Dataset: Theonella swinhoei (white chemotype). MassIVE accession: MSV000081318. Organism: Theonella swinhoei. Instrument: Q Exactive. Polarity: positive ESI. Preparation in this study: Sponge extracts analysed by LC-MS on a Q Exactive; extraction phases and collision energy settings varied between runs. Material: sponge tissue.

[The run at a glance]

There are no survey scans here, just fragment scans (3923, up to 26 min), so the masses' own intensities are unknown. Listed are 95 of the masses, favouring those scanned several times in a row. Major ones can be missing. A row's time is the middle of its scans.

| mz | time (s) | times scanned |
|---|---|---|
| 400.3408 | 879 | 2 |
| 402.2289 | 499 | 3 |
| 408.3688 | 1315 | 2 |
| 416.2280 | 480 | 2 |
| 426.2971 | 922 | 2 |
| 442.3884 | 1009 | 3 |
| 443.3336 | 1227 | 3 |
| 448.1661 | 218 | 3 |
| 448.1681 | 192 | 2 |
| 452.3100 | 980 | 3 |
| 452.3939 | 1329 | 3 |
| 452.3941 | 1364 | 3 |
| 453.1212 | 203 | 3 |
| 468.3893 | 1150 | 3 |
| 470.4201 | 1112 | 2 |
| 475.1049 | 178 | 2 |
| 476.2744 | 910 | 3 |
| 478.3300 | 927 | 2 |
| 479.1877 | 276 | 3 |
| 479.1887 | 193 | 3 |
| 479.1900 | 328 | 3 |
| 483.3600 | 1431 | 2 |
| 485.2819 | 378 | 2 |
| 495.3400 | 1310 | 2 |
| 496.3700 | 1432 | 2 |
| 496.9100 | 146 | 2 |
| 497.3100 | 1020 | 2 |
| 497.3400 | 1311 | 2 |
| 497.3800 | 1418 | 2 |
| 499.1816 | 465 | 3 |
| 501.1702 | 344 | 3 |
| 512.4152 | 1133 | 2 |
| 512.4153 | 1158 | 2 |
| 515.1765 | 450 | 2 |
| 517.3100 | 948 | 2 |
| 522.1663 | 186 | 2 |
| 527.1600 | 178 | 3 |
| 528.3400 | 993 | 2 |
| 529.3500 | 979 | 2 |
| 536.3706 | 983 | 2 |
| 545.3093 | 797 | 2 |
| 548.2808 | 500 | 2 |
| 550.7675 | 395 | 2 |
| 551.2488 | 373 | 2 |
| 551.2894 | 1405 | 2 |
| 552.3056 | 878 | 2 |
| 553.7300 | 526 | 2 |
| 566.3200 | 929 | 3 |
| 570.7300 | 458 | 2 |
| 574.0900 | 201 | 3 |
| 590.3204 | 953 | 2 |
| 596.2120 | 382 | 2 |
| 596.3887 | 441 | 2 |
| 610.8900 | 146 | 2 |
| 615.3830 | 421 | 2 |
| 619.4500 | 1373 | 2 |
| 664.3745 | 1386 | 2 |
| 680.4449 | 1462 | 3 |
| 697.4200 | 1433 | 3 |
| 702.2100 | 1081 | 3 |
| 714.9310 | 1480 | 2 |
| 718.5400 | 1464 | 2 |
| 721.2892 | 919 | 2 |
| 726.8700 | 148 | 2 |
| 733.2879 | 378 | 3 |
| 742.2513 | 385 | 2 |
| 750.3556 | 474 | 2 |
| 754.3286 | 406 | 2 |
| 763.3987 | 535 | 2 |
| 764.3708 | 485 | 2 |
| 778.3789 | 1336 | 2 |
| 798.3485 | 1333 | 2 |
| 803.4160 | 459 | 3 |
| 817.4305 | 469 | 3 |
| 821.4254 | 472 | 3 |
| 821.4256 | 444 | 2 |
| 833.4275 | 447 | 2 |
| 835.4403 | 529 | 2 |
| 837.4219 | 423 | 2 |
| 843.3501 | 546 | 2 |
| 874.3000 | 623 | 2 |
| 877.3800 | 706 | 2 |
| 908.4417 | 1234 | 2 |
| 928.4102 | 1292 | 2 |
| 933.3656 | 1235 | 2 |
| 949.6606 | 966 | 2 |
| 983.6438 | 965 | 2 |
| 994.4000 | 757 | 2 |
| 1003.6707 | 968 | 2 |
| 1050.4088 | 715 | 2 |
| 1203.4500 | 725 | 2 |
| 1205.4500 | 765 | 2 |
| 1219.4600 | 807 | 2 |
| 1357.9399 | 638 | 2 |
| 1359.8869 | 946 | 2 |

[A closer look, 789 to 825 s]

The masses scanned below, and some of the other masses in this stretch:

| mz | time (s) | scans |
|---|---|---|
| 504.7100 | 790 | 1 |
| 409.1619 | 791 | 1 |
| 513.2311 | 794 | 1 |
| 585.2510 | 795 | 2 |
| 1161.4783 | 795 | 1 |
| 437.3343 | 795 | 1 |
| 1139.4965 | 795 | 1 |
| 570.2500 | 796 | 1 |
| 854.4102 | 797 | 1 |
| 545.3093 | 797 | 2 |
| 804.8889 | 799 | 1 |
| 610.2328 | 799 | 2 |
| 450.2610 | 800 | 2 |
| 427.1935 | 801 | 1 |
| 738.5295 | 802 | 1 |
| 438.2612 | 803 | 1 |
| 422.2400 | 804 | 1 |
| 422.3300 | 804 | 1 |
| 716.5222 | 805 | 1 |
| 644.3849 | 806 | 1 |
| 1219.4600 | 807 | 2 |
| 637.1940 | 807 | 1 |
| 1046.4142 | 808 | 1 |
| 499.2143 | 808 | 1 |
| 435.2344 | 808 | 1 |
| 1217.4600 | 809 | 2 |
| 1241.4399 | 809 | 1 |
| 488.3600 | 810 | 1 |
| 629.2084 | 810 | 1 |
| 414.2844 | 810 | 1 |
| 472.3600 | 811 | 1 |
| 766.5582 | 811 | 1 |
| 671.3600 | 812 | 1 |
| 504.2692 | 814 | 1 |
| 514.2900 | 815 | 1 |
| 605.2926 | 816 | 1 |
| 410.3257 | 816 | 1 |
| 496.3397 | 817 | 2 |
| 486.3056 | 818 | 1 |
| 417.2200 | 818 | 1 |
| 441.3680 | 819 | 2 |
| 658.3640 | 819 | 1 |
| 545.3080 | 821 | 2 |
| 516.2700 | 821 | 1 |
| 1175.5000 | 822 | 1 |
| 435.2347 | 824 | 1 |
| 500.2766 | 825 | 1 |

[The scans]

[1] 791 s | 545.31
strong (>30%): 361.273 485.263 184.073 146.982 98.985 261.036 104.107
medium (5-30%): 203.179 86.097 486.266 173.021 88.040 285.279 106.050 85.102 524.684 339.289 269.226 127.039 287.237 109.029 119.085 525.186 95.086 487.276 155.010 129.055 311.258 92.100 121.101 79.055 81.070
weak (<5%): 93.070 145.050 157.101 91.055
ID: Low-mass fragments fit 127.039 C6H7O3+, 121.101 C9H13+, 119.085 C9H11+, 109.029 C6H5O2+, 106.050 C3H8NO3+, 104.107 C5H14NO+, 95.086 C7H11+, 88.040 C3H6NO2+, 86.097 C5H12N+, 85.102 C6H13+, 81.070 C6H9+, 79.055 C6H7+. Commonly read as 104.107 (choline), though other structures fit.

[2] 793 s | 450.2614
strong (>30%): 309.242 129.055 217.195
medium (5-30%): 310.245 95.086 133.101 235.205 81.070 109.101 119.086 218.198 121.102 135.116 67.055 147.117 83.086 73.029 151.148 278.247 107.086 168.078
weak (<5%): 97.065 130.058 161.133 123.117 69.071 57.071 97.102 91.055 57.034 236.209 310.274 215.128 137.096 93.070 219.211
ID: Level 3: LPE 16:2 | C21H40NO7P | [M+H]+.
Annotated peaks:
  m/z 278.247 C18H32NO+
  m/z 168.078 C5H15NO3P+
  m/z 161.133 C12H17+
  m/z 151.148 C11H19+
  m/z 147.117 C11H15+
  m/z 135.116 C10H15+
  m/z 133.101 C10H13+
  m/z 129.055 C6H9O3+
  m/z 123.117 C9H15+
  m/z 121.102 C9H13+
  m/z 119.086 C9H11+
  m/z 109.101 C8H13+
  m/z 107.086 C8H11+
  m/z 97.065 C6H9O+
  m/z 95.086 C7H11+
  m/z 83.086 C6H11+
  m/z 81.070 C6H9+
  m/z 73.029 C3H5O2+
  m/z 69.071 C5H9+
  m/z 67.055 C5H7+
  m/z 57.071 C4H9+

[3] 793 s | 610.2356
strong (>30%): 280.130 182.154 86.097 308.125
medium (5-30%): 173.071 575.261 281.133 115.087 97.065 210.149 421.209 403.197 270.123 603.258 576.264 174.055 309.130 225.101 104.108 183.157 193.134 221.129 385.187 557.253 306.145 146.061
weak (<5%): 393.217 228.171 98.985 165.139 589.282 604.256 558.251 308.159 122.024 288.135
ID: Low-mass fragments fit 115.087 C5H11N2O+, 104.108 C5H14NO+, 97.065 C6H9O+, 86.097 C5H12N+. Commonly read as 86.097 (leucine or isoleucine immonium), though other structures fit.

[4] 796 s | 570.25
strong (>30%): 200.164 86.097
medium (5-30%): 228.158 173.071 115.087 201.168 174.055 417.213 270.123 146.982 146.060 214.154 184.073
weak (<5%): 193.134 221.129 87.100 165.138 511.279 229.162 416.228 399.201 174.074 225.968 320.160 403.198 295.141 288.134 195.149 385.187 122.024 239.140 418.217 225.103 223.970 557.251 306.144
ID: Low-mass fragments fit 115.087 C5H11N2O+, 86.097 C5H12N+.

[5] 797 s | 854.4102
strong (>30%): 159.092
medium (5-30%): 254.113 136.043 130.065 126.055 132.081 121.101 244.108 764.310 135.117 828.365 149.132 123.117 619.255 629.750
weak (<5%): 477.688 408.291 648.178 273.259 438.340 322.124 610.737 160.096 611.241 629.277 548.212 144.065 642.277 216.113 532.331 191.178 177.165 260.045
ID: Low-mass fragments fit 159.092 C10H11N2+, 149.132 C11H17+, 135.117 C10H15+, 132.081 C9H10N+, 130.065 C9H8N+, 123.117 C9H15+, 121.101 C9H13+. Commonly read as 159.092 (tryptophan immonium), 130.065 (indole methylene), though other structures fit.

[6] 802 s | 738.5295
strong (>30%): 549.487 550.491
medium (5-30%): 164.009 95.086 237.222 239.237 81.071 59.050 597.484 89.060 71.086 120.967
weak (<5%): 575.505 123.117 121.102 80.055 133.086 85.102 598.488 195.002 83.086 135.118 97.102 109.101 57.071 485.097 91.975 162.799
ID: [M+NH4]+ of PG 32:1, C38H73O10P (rule-based lipid annotation).
Annotated peaks:
  m/z 575.505 C37H67O4+
  m/z 239.237 C16H31O+
  m/z 237.222 C16H29O+
  m/z 95.086 C7H11+
  m/z 81.071 C6H9+
  m/z 71.086 C5H11+
  m/z 59.050 C3H7O+

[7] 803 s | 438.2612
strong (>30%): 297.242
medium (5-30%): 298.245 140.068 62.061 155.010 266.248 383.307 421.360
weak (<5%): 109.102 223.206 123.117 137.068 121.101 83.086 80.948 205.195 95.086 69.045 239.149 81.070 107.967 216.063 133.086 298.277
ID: LPE 15:1, C20H40NO7P, [M+H]+; lysophosphatidylethanolamine by its class-specific fragments.
Annotated peaks:
  m/z 297.242 C18H33O3+
  m/z 266.248 C17H32NO+
  m/z 155.010 C3H8O5P+
  m/z 62.061 C2H8NO+

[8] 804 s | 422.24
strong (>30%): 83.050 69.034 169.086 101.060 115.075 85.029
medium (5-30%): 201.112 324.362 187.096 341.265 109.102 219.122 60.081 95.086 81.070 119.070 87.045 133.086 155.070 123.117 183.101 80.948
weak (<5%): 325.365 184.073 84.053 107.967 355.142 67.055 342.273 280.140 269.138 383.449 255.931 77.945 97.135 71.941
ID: Low-mass fragments fit 123.117 C9H15+, 119.070 C5H11O3+, 115.075 C6H11O2+, 109.102 C8H13+, 101.060 C5H9O2+, 95.086 C7H11+, 87.045 C4H7O2+, 85.029 C4H5O2+, 83.050 C5H7O+, 81.070 C6H9+, 69.034 C4H5O+, 60.081 C3H10N+. Commonly read as 85.029 (the acylcarnitine marker), though other structures fit.

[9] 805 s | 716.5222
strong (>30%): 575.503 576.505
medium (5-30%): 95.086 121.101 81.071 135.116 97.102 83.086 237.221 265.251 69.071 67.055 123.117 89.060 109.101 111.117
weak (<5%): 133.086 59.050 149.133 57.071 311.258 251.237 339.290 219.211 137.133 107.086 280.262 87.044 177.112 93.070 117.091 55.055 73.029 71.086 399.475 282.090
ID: Level 3: PE 34:2 | C39H74NO8P | [M+H]+.
Annotated peaks:
  m/z 149.133 C11H17+
  m/z 135.116 C10H15+
  m/z 123.117 C9H15+
  m/z 121.101 C9H13+
  m/z 111.117 C8H15+
  m/z 109.101 C8H13+
  m/z 97.102 C7H13+
  m/z 95.086 C7H11+
  m/z 83.086 C6H11+
  m/z 81.071 C6H9+
  m/z 69.071 C5H9+
  m/z 67.055 C5H7+
  m/z 59.050 C3H7O+

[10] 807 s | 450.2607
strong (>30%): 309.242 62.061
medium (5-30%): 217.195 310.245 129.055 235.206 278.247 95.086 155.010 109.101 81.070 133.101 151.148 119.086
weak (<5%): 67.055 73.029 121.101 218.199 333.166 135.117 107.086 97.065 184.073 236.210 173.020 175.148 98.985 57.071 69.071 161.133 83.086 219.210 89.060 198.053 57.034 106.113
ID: LPE 16:2, C21H40NO7P, [M+H]+; lysophosphatidylethanolamine by its class-specific fragments.
Annotated peaks:
  m/z 235.206 C16H27O+
  m/z 217.195 C16H25+
  m/z 155.010 C3H8O5P+
  m/z 151.148 C11H19+
  m/z 133.101 C10H13+
  m/z 129.055 C6H9O3+
  m/z 119.086 C9H11+
  m/z 109.101 C8H13+
  m/z 95.086 C7H11+
  m/z 81.070 C6H9+
  m/z 62.061 C2H8NO+

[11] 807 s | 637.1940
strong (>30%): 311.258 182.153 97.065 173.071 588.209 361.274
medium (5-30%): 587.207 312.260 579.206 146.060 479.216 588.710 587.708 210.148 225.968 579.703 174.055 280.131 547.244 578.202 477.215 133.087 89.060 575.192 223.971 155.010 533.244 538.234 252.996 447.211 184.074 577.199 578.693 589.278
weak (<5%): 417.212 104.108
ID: Low-mass fragments fit 133.087 C6H13O3+, 97.065 C6H9O+, 89.060 C4H9O2+.

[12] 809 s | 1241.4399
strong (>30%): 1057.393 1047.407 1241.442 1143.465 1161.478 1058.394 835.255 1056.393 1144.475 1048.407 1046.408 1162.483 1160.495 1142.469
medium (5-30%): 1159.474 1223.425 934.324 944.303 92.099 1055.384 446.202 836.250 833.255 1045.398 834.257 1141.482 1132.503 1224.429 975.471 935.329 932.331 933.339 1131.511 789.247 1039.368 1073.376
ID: Unassigned.

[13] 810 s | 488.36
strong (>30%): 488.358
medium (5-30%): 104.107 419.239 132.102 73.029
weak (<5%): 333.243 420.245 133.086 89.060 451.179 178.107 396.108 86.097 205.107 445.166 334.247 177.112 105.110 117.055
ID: Low-mass fragments fit 133.086 C6H13O3+, 104.107 C5H14NO+, 89.060 C4H9O2+, 73.029 C3H5O2+. Commonly read as 104.107 (choline), though other structures fit.

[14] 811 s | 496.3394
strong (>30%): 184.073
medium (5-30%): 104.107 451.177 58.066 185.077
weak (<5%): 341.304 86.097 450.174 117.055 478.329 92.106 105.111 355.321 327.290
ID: LPC 16:0, C24H50NO7P, [M+H]+; lysophosphatidylcholine by its class-specific fragments.
Annotated peaks:
  m/z 184.073 C5H15NO4P+
  m/z 104.107 C5H14NO+
  m/z 58.066 C3H8N+

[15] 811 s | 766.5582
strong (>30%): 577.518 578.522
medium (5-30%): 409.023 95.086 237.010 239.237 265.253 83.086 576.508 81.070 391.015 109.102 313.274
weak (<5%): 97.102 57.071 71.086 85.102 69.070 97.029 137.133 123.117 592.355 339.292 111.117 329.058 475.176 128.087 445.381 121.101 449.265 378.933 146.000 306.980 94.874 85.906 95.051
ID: The ion is best explained as C40H81NO10P+.
Annotated peaks:
  m/z 577.518 C37H69O4+
  m/z 313.274 C19H37O3+
  m/z 265.253 C18H33O+
  m/z 109.102 C8H13+
  m/z 97.102 C7H13+
  m/z 95.086 C7H11+
  m/z 83.086 C6H11+
  m/z 81.070 C6H9+

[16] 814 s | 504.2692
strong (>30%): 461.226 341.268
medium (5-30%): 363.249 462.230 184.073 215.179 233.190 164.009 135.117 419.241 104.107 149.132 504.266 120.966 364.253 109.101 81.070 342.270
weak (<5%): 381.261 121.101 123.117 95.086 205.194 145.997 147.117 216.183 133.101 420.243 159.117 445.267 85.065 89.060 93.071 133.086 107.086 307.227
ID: Low-mass fragments fit 135.117 C10H15+, 109.101 C8H13+, 104.107 C5H14NO+, 81.070 C6H9+.

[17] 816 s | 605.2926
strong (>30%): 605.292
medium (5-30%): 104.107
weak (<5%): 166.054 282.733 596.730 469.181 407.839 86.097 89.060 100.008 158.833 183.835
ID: Low-mass fragments fit 104.107 C5H14NO+, 89.060 C4H9O2+, 86.097 C5H12N+. Commonly read as 104.107 (choline), 89.060 (polyethylene glycol unit), 86.097 (leucine or isoleucine immonium), though other structures fit.

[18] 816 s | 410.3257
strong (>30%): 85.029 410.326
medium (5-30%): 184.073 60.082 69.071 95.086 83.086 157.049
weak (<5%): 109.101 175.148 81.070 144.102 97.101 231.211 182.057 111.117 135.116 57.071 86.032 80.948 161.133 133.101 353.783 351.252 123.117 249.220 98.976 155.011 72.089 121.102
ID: Lipid: CAR 17:2 (C24H43NO4, [M+H]+).
Annotated peaks:
  m/z 410.326 C24H44NO4+ precursor
  m/z 175.148 C13H19+
  m/z 157.049 C7H9O4+
  m/z 144.102 C7H14NO2+
  m/z 109.101 C8H13+
  m/z 97.101 C7H13+
  m/z 95.086 C7H11+
  m/z 85.029 C4H5O2+
  m/z 83.086 C6H11+
  m/z 81.070 C6H9+
  m/z 69.071 C5H9+
  m/z 60.082 C3H10N+

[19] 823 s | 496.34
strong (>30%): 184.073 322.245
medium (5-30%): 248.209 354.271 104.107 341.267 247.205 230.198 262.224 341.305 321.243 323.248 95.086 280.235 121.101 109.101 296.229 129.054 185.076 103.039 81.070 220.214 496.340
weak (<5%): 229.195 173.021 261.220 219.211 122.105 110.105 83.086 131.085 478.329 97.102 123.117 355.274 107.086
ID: Lipid: LPC 16:0 (C24H50NO7P, [M+H]+).
Annotated peaks:
  m/z 496.340 C24H51NO7P+ precursor
  m/z 341.305 C21H41O3+
  m/z 184.073 C5H15NO4P+
  m/z 173.021 C3H10O6P+
  m/z 129.054 C6H9O3+
  m/z 121.101 C9H13+
  m/z 109.101 C8H13+
  m/z 104.107 C5H14NO+
  m/z 103.039 C4H7O3+
  m/z 95.086 C7H11+
  m/z 81.070 C6H9+

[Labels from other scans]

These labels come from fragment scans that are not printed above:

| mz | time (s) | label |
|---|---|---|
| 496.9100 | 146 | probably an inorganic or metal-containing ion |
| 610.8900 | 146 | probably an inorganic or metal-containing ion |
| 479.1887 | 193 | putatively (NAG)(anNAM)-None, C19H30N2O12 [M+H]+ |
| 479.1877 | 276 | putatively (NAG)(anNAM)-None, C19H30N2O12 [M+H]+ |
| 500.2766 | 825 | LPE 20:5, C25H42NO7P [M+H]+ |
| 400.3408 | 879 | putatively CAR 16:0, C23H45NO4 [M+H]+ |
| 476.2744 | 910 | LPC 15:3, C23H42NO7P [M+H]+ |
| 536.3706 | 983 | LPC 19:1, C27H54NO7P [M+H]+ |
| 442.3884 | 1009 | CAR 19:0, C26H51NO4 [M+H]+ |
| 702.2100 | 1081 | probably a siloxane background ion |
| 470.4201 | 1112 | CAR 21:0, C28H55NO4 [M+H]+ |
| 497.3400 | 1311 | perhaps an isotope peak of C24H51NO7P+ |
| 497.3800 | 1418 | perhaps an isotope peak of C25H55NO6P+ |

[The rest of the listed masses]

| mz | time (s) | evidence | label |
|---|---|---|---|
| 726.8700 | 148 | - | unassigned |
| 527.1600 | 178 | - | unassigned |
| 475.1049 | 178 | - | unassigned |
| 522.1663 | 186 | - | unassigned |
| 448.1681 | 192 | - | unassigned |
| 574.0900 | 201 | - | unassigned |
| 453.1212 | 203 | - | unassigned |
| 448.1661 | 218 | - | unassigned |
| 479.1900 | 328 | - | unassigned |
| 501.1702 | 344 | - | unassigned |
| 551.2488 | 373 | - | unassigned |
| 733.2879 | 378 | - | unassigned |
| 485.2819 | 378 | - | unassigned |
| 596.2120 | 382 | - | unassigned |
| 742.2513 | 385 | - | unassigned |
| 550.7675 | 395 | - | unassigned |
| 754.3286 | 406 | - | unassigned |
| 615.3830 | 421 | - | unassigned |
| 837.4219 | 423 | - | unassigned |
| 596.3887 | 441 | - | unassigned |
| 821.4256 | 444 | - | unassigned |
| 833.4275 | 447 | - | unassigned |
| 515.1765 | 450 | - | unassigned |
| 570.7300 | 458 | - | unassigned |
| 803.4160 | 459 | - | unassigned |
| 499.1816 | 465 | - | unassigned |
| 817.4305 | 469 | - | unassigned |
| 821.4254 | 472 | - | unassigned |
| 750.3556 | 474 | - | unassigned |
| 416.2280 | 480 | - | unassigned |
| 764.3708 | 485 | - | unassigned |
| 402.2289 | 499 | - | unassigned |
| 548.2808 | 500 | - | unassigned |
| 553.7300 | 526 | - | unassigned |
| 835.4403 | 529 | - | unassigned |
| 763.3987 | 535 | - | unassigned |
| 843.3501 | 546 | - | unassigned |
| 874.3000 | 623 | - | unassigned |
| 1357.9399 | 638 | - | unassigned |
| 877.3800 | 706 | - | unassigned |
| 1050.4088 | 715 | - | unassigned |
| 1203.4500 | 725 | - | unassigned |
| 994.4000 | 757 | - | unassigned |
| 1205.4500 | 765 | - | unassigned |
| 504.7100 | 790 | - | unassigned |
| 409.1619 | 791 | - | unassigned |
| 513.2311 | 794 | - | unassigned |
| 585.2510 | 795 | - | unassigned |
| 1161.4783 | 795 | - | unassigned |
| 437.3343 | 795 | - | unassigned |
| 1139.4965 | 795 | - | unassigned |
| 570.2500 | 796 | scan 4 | unassigned |
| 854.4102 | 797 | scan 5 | unassigned |
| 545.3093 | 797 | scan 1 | unassigned |
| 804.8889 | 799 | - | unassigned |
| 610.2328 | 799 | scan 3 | unassigned |
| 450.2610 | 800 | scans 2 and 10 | LPE 16:2, C21H40NO7P [M+H]+ |
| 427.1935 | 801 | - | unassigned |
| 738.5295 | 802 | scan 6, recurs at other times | PG 32:1 or its isomer BMP, C38H73O10P [M+NH4]+ (perhaps background, or a peak's tail) |
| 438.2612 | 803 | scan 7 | LPE 15:1, C20H40NO7P [M+H]+ |
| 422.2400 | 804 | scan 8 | unassigned |
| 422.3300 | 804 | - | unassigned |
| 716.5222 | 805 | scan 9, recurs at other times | PE 34:2, C39H74NO8P [M+H]+ (perhaps background, or a peak's tail) |
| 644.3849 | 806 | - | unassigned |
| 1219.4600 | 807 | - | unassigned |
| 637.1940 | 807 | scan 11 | unassigned |
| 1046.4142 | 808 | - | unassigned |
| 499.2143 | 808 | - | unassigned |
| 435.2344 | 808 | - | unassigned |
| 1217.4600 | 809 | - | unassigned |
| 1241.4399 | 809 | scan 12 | unassigned |
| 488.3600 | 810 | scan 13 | unassigned |
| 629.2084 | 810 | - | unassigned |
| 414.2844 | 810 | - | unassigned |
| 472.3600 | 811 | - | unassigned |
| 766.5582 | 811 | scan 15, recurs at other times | C40H81NO10P+ (perhaps background, or a peak's tail) |
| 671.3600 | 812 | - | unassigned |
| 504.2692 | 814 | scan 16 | unassigned |
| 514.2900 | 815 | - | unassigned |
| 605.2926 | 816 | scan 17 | unassigned |
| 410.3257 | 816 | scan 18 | CAR 17:2, C24H43NO4 [M+H]+ |
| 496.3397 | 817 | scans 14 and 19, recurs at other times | LPC 16:0, C24H50NO7P [M+H]+ (perhaps background, or a peak's tail) |
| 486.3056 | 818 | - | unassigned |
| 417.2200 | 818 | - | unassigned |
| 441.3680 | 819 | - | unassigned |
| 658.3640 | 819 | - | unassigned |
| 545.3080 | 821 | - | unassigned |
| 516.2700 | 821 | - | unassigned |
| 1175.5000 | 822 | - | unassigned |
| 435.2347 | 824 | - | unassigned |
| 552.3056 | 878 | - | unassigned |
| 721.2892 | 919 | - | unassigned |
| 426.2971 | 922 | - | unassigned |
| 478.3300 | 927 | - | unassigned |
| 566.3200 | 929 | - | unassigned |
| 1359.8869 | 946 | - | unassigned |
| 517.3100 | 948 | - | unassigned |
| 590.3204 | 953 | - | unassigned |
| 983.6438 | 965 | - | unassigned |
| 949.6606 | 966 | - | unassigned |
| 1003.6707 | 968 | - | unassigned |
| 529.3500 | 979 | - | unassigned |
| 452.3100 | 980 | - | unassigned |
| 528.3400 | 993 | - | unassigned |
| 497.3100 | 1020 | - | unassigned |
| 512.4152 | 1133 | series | likely a PEG-type polymer or detergent, one of a series with steps of C2H4O |
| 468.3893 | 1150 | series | likely a PEG-type polymer or detergent, one of a series with steps of C2H4O |
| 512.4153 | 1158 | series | likely a PEG-type polymer or detergent, one of a series with steps of C2H4O |
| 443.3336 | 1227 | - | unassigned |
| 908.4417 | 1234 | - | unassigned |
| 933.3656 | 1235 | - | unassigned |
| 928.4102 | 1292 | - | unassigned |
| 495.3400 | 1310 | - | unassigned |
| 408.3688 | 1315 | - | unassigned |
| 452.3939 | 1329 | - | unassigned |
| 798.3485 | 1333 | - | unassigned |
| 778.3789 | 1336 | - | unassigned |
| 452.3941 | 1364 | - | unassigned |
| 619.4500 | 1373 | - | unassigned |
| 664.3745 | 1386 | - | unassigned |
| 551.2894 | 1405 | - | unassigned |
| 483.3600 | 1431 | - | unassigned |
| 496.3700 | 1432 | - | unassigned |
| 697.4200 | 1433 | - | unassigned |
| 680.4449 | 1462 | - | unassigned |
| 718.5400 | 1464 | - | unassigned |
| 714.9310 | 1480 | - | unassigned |